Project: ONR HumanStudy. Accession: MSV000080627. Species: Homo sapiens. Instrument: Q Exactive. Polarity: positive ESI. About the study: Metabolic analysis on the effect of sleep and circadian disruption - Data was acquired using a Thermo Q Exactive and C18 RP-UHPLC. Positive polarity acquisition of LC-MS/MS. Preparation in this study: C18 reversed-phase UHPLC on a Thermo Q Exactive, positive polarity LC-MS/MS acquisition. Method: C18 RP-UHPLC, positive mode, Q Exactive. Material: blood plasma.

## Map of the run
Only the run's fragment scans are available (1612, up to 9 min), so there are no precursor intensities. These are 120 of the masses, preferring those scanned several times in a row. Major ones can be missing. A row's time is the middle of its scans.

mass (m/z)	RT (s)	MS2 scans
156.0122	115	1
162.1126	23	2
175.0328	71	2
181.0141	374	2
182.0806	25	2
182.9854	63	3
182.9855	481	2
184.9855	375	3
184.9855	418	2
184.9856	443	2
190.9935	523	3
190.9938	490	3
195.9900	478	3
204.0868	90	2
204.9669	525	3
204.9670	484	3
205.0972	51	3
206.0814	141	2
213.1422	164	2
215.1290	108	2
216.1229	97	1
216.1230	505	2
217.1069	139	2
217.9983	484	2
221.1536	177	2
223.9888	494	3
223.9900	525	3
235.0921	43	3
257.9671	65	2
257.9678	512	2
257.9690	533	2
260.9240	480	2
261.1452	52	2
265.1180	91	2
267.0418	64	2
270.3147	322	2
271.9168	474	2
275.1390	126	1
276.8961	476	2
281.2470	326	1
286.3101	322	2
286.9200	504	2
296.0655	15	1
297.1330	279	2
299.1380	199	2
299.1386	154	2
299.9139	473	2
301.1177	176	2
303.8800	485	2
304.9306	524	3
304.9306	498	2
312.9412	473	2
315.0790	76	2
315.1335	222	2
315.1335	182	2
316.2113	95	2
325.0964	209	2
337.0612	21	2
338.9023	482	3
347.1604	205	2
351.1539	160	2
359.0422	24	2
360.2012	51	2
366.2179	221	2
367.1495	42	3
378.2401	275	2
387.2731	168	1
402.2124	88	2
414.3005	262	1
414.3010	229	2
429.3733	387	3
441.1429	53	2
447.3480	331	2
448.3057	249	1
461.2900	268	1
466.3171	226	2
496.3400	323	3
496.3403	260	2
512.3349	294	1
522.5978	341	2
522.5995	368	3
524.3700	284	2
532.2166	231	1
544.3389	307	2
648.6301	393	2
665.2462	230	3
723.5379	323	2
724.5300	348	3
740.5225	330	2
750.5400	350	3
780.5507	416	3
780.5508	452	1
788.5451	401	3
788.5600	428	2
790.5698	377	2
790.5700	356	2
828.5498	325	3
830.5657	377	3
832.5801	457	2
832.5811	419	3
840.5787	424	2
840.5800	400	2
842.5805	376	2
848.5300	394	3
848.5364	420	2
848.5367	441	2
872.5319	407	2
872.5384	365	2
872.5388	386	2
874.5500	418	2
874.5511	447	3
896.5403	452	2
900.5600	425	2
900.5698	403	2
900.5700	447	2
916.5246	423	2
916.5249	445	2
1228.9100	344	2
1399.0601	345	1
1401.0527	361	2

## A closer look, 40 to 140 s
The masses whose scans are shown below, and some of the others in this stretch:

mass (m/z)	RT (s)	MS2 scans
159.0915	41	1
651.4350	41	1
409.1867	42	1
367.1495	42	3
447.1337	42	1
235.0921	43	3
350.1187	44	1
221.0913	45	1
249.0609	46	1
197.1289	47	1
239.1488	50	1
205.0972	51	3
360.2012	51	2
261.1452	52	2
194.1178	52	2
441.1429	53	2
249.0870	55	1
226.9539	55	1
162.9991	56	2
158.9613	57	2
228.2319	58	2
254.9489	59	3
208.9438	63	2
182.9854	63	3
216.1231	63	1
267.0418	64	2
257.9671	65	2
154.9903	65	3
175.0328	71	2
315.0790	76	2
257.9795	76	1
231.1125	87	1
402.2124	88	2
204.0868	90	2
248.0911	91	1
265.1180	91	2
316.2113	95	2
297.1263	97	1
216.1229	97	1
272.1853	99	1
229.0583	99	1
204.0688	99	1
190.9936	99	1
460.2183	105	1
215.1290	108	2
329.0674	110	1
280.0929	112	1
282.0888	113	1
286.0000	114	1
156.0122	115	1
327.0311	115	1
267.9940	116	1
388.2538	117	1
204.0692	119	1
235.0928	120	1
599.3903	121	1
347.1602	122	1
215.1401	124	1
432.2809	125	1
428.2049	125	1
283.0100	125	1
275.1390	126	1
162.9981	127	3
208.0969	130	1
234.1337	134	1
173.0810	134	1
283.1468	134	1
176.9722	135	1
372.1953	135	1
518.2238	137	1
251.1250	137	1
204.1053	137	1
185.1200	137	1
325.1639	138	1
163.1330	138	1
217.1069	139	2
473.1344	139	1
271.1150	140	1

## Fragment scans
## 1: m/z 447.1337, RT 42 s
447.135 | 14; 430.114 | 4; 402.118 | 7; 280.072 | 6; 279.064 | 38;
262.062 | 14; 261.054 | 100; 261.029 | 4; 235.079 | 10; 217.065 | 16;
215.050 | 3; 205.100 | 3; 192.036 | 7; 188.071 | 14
Tentative formulas, best first: C23H22F3N2O2S+ 0.56. Top candidate: [M+H]+ of C23H21F3N2O2S.

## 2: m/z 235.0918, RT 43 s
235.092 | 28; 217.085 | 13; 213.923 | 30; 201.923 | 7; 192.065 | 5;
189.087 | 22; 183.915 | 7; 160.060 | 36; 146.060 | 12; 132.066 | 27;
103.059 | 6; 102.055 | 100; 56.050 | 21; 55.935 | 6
Likely Ethylenediaminetriacetic acid, O=C(O)CNCCN(CC(=O)O)CC(=O)O (C8H14N2O6, [M+H]+). Confidence 0.71. Likely class: Carboxylic acids and derivatives.
Annotated peaks: m/z 235.092 C8H15N2O6+ (precursor); m/z 189.087 C7H13N2O4+ loss of CH2O2; m/z 160.060 C6H10NO4+ loss of C2H5NO2; m/z 132.066 C5H10NO3+; m/z 102.055 C4H8NO2+; m/z 56.050 C3H6N+
Ranked candidates for C8H14N2O6 [M+H]+: Ethylenediaminetriacetic acid, O=C(O)CNCCN(CC(=O)O)CC(=O)O, p=71%; not listed, p=29%

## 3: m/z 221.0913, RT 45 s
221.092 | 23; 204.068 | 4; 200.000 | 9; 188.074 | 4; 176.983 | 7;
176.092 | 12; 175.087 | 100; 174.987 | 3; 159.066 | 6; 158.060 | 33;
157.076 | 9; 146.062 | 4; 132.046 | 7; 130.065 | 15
Ion C11H13N2O3+, likely [M+H]+ of C11H12N2O3; structure open. A better scan would help confirm this. Confidence 0.81.
Annotated peaks: m/z 221.092 C11H13N2O3+ (precursor); m/z 175.087 C10H11N2O+ loss of CH2O2; m/z 158.060 C10H8NO+ loss of CH5NO2; m/z 157.076 C10H9N2+ loss of CH2O2 + H2O; m/z 130.065 C9H8N+ loss of C2H5NO3
Ranked candidates for C11H12N2O3 [M+H]+: Oxindolylalanine, NC(CC1C(=O)Nc2ccccc21)C(=O)O, p=7%; 2-hydroxy-tryptophan, NC(Cc1c(O)[nH]c2ccccc12)C(=O)O, p=5%; not listed, p=88%

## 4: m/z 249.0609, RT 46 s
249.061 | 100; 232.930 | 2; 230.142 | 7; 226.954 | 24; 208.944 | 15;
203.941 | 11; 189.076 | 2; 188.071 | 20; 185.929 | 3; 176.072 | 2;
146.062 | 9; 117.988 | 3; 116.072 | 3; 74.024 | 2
By mass alone: 74.024 C2H4NO2+.

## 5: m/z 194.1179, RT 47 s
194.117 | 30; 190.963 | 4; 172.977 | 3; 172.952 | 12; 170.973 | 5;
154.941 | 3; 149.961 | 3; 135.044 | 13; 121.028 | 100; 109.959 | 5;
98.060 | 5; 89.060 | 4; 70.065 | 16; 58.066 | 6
Best ion formula, uncertain: C11H16NO2+. Confidence 0.75.
Annotated peaks: m/z 194.117 C11H16NO2+ (precursor); m/z 135.044 C8H7O2+ loss of C3H9N; m/z 121.028 C7H5O2+ loss of C4H11N; m/z 98.060 C5H8NO+ loss of C6H8O; m/z 70.065 C4H8N+; m/z 58.066 C3H8N+

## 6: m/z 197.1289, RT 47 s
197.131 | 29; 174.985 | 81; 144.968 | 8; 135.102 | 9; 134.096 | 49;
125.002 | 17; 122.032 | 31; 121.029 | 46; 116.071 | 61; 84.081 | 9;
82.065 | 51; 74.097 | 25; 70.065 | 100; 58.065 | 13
Ion C10H17N2O2+, likely [M+H]+ of C10H16N2O2; structure open. Confidence 0.91. Likely class: Carboxylic acids and derivatives. A better scan would help confirm this.
Annotated peaks: m/z 134.096 C9H12N+ loss of CH5NO2; m/z 116.071 C5H10NO2+ loss of C5H7N; m/z 84.081 C5H10N+; m/z 82.065 C5H8N+; m/z 74.097 C4H12N+; m/z 70.065 C4H8N+; m/z 58.065 C3H8N+

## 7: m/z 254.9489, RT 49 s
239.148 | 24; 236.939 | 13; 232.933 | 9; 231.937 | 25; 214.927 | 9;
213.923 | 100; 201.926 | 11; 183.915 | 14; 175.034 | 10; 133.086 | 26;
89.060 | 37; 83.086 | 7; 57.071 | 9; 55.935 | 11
Likely inorganic or metal-containing ion. Confidence 0.80.

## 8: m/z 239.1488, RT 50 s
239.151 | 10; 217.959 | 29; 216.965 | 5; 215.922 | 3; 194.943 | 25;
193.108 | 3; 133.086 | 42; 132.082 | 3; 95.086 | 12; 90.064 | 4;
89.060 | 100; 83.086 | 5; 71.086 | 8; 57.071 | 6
Likely pentaethylene glycol, OCCOCCOCCOCCOCCO (C10H22O6, [M+H]+). Confidence 0.75. Likely class: Organooxygen compounds.
Annotated peaks: m/z 239.151 C10H23O6+ (precursor); m/z 133.086 C6H13O3+; m/z 95.086 C7H11+; m/z 89.060 C4H9O2+; m/z 83.086 C6H11+; m/z 71.086 C5H11+; m/z 57.071 C4H9+
Ranked candidates for C10H22O6 [M+H]+: pentaethylene glycol, OCCOCCOCCOCCOCCO, p=75%; not listed, p=25%

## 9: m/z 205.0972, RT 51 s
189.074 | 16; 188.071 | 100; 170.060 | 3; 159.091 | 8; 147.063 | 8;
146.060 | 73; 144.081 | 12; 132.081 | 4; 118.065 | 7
[M+H]+, C11H12N2O2, NC(Cc1c[nH]c2ccccc12)C(=O)O, Tryptophan [level 2] The isomer O=C(O)CNCc1c[nH]c2ccccc12 fits about as well. Class: Indoles and derivatives.
Annotated peaks: m/z 188.071 C11H10NO2+ loss of NH3; m/z 170.060 C11H8NO+ loss of H2O + NH3; m/z 159.091 C10H11N2+ loss of CH2O2; m/z 146.060 C9H8NO+ loss of C2H5NO; m/z 144.081 C10H10N+ loss of CH3NO2; m/z 132.081 C9H10N+ loss of C2H3NO2; m/z 118.065 C8H8N+ loss of C3H5NO2

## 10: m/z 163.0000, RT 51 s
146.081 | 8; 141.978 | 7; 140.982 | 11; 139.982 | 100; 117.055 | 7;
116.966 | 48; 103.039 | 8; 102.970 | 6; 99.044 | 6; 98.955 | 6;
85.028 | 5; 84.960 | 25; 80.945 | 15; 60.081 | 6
Likely inorganic or metal-containing ion. Confidence 0.80.

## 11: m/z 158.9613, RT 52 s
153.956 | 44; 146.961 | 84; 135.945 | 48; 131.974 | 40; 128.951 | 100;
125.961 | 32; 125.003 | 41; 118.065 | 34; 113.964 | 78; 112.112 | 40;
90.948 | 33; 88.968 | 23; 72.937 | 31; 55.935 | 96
Likely salt cluster ion. Confidence 0.80.

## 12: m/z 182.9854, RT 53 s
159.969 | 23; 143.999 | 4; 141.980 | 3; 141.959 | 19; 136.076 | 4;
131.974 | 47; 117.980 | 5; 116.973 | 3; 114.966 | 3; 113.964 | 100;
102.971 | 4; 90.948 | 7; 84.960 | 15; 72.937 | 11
Likely inorganic or metal-containing ion. Confidence 0.80.

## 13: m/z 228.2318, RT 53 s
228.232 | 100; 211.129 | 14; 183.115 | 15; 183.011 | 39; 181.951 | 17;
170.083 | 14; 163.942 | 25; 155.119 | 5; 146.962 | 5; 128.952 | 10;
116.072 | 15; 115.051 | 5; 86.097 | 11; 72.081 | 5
Best ion formula, uncertain: C14H30NO+. A better scan would help confirm this. Some main peaks are unassigned, so the spectrum may be mixed.

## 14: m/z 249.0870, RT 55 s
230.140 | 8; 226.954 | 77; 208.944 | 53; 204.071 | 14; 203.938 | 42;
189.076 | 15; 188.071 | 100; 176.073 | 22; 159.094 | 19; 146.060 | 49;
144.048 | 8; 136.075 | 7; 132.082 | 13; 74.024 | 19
Best ion formula, uncertain: C12H13N2O4+. Another ion of the same compound would help confirm this. Some main peaks are unassigned, so the spectrum may be mixed.

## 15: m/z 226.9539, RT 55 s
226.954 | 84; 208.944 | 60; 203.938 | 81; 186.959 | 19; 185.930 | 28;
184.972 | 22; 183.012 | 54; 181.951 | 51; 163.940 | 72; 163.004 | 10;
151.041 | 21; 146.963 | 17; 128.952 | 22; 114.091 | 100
Likely salt cluster ion. Confidence 0.80.

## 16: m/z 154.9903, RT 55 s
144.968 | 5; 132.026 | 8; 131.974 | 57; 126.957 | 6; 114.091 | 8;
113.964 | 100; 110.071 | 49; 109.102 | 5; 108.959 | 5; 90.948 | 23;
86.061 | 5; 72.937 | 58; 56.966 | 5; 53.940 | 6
Likely inorganic or metal-containing ion. Confidence 0.80.

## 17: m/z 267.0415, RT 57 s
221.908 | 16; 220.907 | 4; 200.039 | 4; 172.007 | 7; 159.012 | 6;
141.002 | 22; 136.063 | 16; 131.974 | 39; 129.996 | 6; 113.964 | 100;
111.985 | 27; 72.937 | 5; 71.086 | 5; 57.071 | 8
Likely iron adduct ion: FeC10H15N2O3+. Confidence 0.91.

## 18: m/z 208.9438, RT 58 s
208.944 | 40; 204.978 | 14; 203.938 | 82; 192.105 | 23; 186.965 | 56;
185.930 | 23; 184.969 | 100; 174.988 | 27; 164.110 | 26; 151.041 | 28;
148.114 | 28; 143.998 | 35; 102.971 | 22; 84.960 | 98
Likely inorganic or metal-containing ion. Confidence 0.80.

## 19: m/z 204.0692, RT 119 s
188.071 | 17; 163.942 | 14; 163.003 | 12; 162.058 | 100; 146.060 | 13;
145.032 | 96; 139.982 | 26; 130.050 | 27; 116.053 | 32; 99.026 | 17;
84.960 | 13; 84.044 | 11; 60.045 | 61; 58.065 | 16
Ion C8H14NO3S+, likely [M+H]+ of C8H13NO3S; structure open. Confidence 0.94. Likely class: Carboxylic acids and derivatives.
Annotated peaks: m/z 162.058 C6H12NO2S+ loss of C2H2O; m/z 145.032 C6H9O2S+ loss of C2H5NO; m/z 130.050 C5H8NO3+ loss of C3H6S; m/z 116.053 C5H10NS+ loss of C3H4O3; m/z 99.026 C5H7S+; m/z 84.044 C4H6NO+; m/z 60.045 C2H6NO+; m/z 58.065 C3H8N+
Ranked candidates for C8H13NO3S [M+H]+: 3-acetyl-2-ethyl-1,3-thiazolidine-4-carboxylic acid, CCC1SCC(C(=O)O)N1C(C)=O, p=22%; N-acetyl-S-allylcysteine, C=CCSCC(NC(C)=O)C(=O)O, p=12%; not listed, p=66%

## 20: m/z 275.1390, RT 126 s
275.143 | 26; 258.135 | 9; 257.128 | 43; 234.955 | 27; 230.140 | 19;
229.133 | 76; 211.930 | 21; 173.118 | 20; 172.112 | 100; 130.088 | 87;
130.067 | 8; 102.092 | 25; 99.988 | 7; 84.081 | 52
Ion C15H19N2O3+, likely [M+H]+ of C15H18N2O3; structure open. Confidence 0.96.
Annotated peaks: m/z 257.128 C15H17N2O2+ loss of H2O; m/z 230.140 C14H18N2O+•; m/z 229.133 C14H17N2O+ loss of CH2O2; m/z 172.112 C12H14N+; m/z 102.092 C5H12NO+; m/z 84.081 C5H10N+
Ranked candidates for C15H18N2O3 [M+H]+: CC(C)C(NCC(=O)c1c[nH]c2ccccc12)C(=O)O (in silico), p=12%; not listed, p=88%

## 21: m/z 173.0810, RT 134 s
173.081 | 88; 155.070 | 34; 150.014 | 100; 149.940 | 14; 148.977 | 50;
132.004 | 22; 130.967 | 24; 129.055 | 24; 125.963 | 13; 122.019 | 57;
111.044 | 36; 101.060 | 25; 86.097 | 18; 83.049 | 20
Precursor loses H2O to 155.070.

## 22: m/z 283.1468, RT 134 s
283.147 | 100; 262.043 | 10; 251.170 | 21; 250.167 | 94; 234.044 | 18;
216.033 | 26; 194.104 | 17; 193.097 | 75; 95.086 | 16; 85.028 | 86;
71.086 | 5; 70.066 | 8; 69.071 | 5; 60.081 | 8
Tentative formulas, best first: C14H23N2O2S+ 0.25. By mass alone: 95.086 C7H11+, 85.028 C4H5O2+, 71.086 C5H11+, 70.066 C4H8N+, 69.071 C5H9+, 60.081 C3H10N+.

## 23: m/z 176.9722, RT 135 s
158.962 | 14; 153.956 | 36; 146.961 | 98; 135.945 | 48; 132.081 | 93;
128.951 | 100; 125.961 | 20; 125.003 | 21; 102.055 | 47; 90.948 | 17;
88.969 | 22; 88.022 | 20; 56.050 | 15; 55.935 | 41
Likely inorganic or metal-containing ion. Confidence 0.80.

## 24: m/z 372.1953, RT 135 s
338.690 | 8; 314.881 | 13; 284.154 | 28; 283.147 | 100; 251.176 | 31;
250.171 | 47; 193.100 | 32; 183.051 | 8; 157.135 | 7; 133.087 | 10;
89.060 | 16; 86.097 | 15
Tentative formulas, best first: C17H30N3O4S+ 0.21. By mass alone: 89.060 C4H9O2+, 86.097 C5H12N+.

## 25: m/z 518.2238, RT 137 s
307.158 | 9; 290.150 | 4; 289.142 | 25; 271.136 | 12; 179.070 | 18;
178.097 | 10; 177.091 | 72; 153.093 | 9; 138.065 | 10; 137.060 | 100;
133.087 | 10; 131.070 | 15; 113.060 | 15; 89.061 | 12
Ion C23H36NO12+, likely [M+NH4]+ of C23H32O12; structure open. Confidence 0.97.
Annotated peaks: m/z 289.142 C17H21O4+; m/z 271.136 C20H17N+•; m/z 179.070 C10H11O3+; m/z 177.091 C11H13O2+; m/z 137.060 C8H9O2+; m/z 131.070 C6H11O3+; m/z 113.060 C6H9O2+; m/z 89.061 C4H9O2+

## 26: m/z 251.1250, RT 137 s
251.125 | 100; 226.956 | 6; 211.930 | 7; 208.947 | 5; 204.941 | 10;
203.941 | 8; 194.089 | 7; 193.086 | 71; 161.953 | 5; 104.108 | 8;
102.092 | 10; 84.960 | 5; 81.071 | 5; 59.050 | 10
Best ion formula, uncertain: C12H20NaO4+.

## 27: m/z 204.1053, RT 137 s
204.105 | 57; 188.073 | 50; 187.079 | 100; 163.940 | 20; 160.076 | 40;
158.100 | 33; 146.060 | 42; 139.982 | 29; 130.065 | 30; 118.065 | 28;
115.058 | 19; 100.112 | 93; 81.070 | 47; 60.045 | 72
Ion C9H18NO2S+, likely [M+H]+ of C9H17NO2S; structure open. Confidence 0.98. Likely class: Carboxylic acids and derivatives.
Annotated peaks: m/z 204.105 C9H18NO2S+ (precursor); m/z 188.073 C8H14NO2S+ loss of CH4; m/z 187.079 C9H15O2S+ loss of NH3; m/z 158.100 C8H16NS+ loss of CH2O2; m/z 118.065 C8H8N+; m/z 115.058 C6H11S+ loss of C3H7NO2; m/z 100.112 C6H14N+; m/z 81.070 C6H9+; m/z 60.045 C2H6NO+
Ranked candidates for C9H17NO2S [M+H]+: 2-pentyl-1,3-thiazolidine-4-carboxylic acid, CCCCCC1NC(C(=O)O)CS1, p=47%; 2-pentan-2-yl-1,3-thiazolidine-4-carboxylic acid, CCCC(C)C1NC(C(=O)O)CS1, p=8%; not listed, p=45%

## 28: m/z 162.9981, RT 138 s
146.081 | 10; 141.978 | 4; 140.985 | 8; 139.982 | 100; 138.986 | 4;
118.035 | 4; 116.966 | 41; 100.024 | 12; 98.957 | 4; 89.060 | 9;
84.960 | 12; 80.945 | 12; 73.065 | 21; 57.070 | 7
Likely inorganic or metal-containing ion. Confidence 0.80.

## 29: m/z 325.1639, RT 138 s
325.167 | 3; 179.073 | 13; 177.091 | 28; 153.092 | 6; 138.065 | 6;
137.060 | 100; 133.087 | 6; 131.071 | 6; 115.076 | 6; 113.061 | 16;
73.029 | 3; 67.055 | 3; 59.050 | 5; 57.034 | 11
Ion C17H25O6+, likely [M+H]+ of C17H24O6; structure open. Confidence 0.83.
Annotated peaks: m/z 325.167 C17H25O6+ (precursor); m/z 177.091 C11H13O2+; m/z 137.060 C8H9O2+; m/z 131.071 C6H11O3+; m/z 115.076 C6H11O2+; m/z 59.050 C3H7O+; m/z 57.034 C3H5O+
Ranked candidates for C17H24O6 [M+H]+: COc1cc(CCC(=O)CC(O)CCCCC(=O)O)ccc1O (in silico), p=18%; not listed, p=82%

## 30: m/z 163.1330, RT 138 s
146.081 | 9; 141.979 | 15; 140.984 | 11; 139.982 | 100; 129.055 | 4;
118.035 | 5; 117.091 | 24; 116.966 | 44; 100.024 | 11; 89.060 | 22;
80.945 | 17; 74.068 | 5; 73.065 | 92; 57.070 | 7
The ion is C8H19O3+. Some main peaks are unassigned, so the spectrum may be mixed.

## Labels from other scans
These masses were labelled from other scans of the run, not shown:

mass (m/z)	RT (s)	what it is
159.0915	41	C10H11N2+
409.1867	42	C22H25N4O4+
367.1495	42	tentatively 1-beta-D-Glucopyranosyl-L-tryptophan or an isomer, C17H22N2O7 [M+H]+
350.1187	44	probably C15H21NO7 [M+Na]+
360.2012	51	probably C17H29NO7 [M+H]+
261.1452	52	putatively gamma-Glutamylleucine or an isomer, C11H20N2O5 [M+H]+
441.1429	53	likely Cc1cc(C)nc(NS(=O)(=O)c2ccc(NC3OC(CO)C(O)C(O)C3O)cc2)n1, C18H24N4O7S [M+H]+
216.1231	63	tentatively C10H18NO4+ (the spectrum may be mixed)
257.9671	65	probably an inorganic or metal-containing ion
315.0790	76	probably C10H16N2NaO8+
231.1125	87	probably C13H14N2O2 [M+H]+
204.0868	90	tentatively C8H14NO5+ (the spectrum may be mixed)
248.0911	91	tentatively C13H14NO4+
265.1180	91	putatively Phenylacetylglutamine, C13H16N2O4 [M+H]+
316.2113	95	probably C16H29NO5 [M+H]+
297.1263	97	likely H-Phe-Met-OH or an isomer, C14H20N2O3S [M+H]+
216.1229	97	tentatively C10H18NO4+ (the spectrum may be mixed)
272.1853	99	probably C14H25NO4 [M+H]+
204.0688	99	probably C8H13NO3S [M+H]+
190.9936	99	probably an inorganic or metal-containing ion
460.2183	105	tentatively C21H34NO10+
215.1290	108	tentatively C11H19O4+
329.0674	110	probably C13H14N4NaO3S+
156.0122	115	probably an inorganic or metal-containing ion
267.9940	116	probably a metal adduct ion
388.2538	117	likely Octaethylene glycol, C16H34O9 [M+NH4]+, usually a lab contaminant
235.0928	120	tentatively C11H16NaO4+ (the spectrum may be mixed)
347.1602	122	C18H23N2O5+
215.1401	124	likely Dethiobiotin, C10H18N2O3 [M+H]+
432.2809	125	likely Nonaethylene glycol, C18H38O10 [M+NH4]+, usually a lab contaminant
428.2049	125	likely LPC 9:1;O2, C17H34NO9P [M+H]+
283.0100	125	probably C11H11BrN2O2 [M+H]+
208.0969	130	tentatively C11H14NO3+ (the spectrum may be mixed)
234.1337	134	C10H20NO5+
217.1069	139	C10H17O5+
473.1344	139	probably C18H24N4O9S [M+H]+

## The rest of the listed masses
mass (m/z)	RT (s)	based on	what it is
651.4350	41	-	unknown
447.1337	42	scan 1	unknown
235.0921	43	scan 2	likely Ethylenediaminetriacetic acid, C8H14N2O6 [M+H]+
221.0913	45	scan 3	probably C11H12N2O3 [M+H]+
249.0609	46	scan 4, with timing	probably [M+2Na-H]+ of the molecule that gives 205.0972 (putatively Tryptophan or an isomer)
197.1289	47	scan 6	probably C10H16N2O2 [M+H]+
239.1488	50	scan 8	likely pentaethylene glycol, C10H22O6 [M+H]+, usually a lab contaminant
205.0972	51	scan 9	putatively Tryptophan or an isomer, C11H12N2O2 [M+H]+
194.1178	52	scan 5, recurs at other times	tentatively C11H16NO2+ (perhaps background, or a peak's tail)
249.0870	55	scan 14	tentatively C12H13N2O4+ (the spectrum may be mixed)
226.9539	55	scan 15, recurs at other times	probably a salt cluster ion (perhaps background, or a peak's tail)
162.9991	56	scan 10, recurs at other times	probably an inorganic or metal-containing ion (perhaps background, or a peak's tail)
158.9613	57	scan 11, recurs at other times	probably a salt cluster ion (perhaps background, or a peak's tail)
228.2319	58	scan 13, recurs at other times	tentatively C14H30NO+ (the spectrum may be mixed) (perhaps background, or a peak's tail)
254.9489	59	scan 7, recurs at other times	probably an inorganic or metal-containing ion (perhaps background, or a peak's tail)
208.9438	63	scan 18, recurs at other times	probably an inorganic or metal-containing ion (perhaps background, or a peak's tail)
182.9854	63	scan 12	probably an inorganic or metal-containing ion
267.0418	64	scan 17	probably an iron adduct ion
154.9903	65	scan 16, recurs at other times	probably an inorganic or metal-containing ion (perhaps background, or a peak's tail)
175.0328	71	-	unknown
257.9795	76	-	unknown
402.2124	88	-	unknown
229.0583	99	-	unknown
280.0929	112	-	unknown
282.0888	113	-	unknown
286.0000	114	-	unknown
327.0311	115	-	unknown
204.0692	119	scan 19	probably C8H13NO3S [M+H]+
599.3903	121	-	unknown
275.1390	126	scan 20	probably C15H18N2O3 [M+H]+
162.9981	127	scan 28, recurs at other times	probably an inorganic or metal-containing ion (perhaps background, or a peak's tail)
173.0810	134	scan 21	unknown
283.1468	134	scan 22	unknown
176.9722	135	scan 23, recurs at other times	probably an inorganic or metal-containing ion (perhaps background, or a peak's tail)
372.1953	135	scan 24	unknown
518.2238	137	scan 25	probably C23H32O12 [M+NH4]+
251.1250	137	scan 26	tentatively C12H20NaO4+
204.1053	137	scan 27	probably C9H17NO2S [M+H]+
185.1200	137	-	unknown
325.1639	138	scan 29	probably C17H24O6 [M+H]+
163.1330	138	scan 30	probably C8H19O3+ (the spectrum may be mixed)
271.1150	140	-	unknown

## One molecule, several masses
- At 51 s, 2 masses probably come from one molecule, putatively Tryptophan or an isomer (C11H12N2O2): 205.0972 [M+H]+ and 249.0609 [M+2Na-H]+.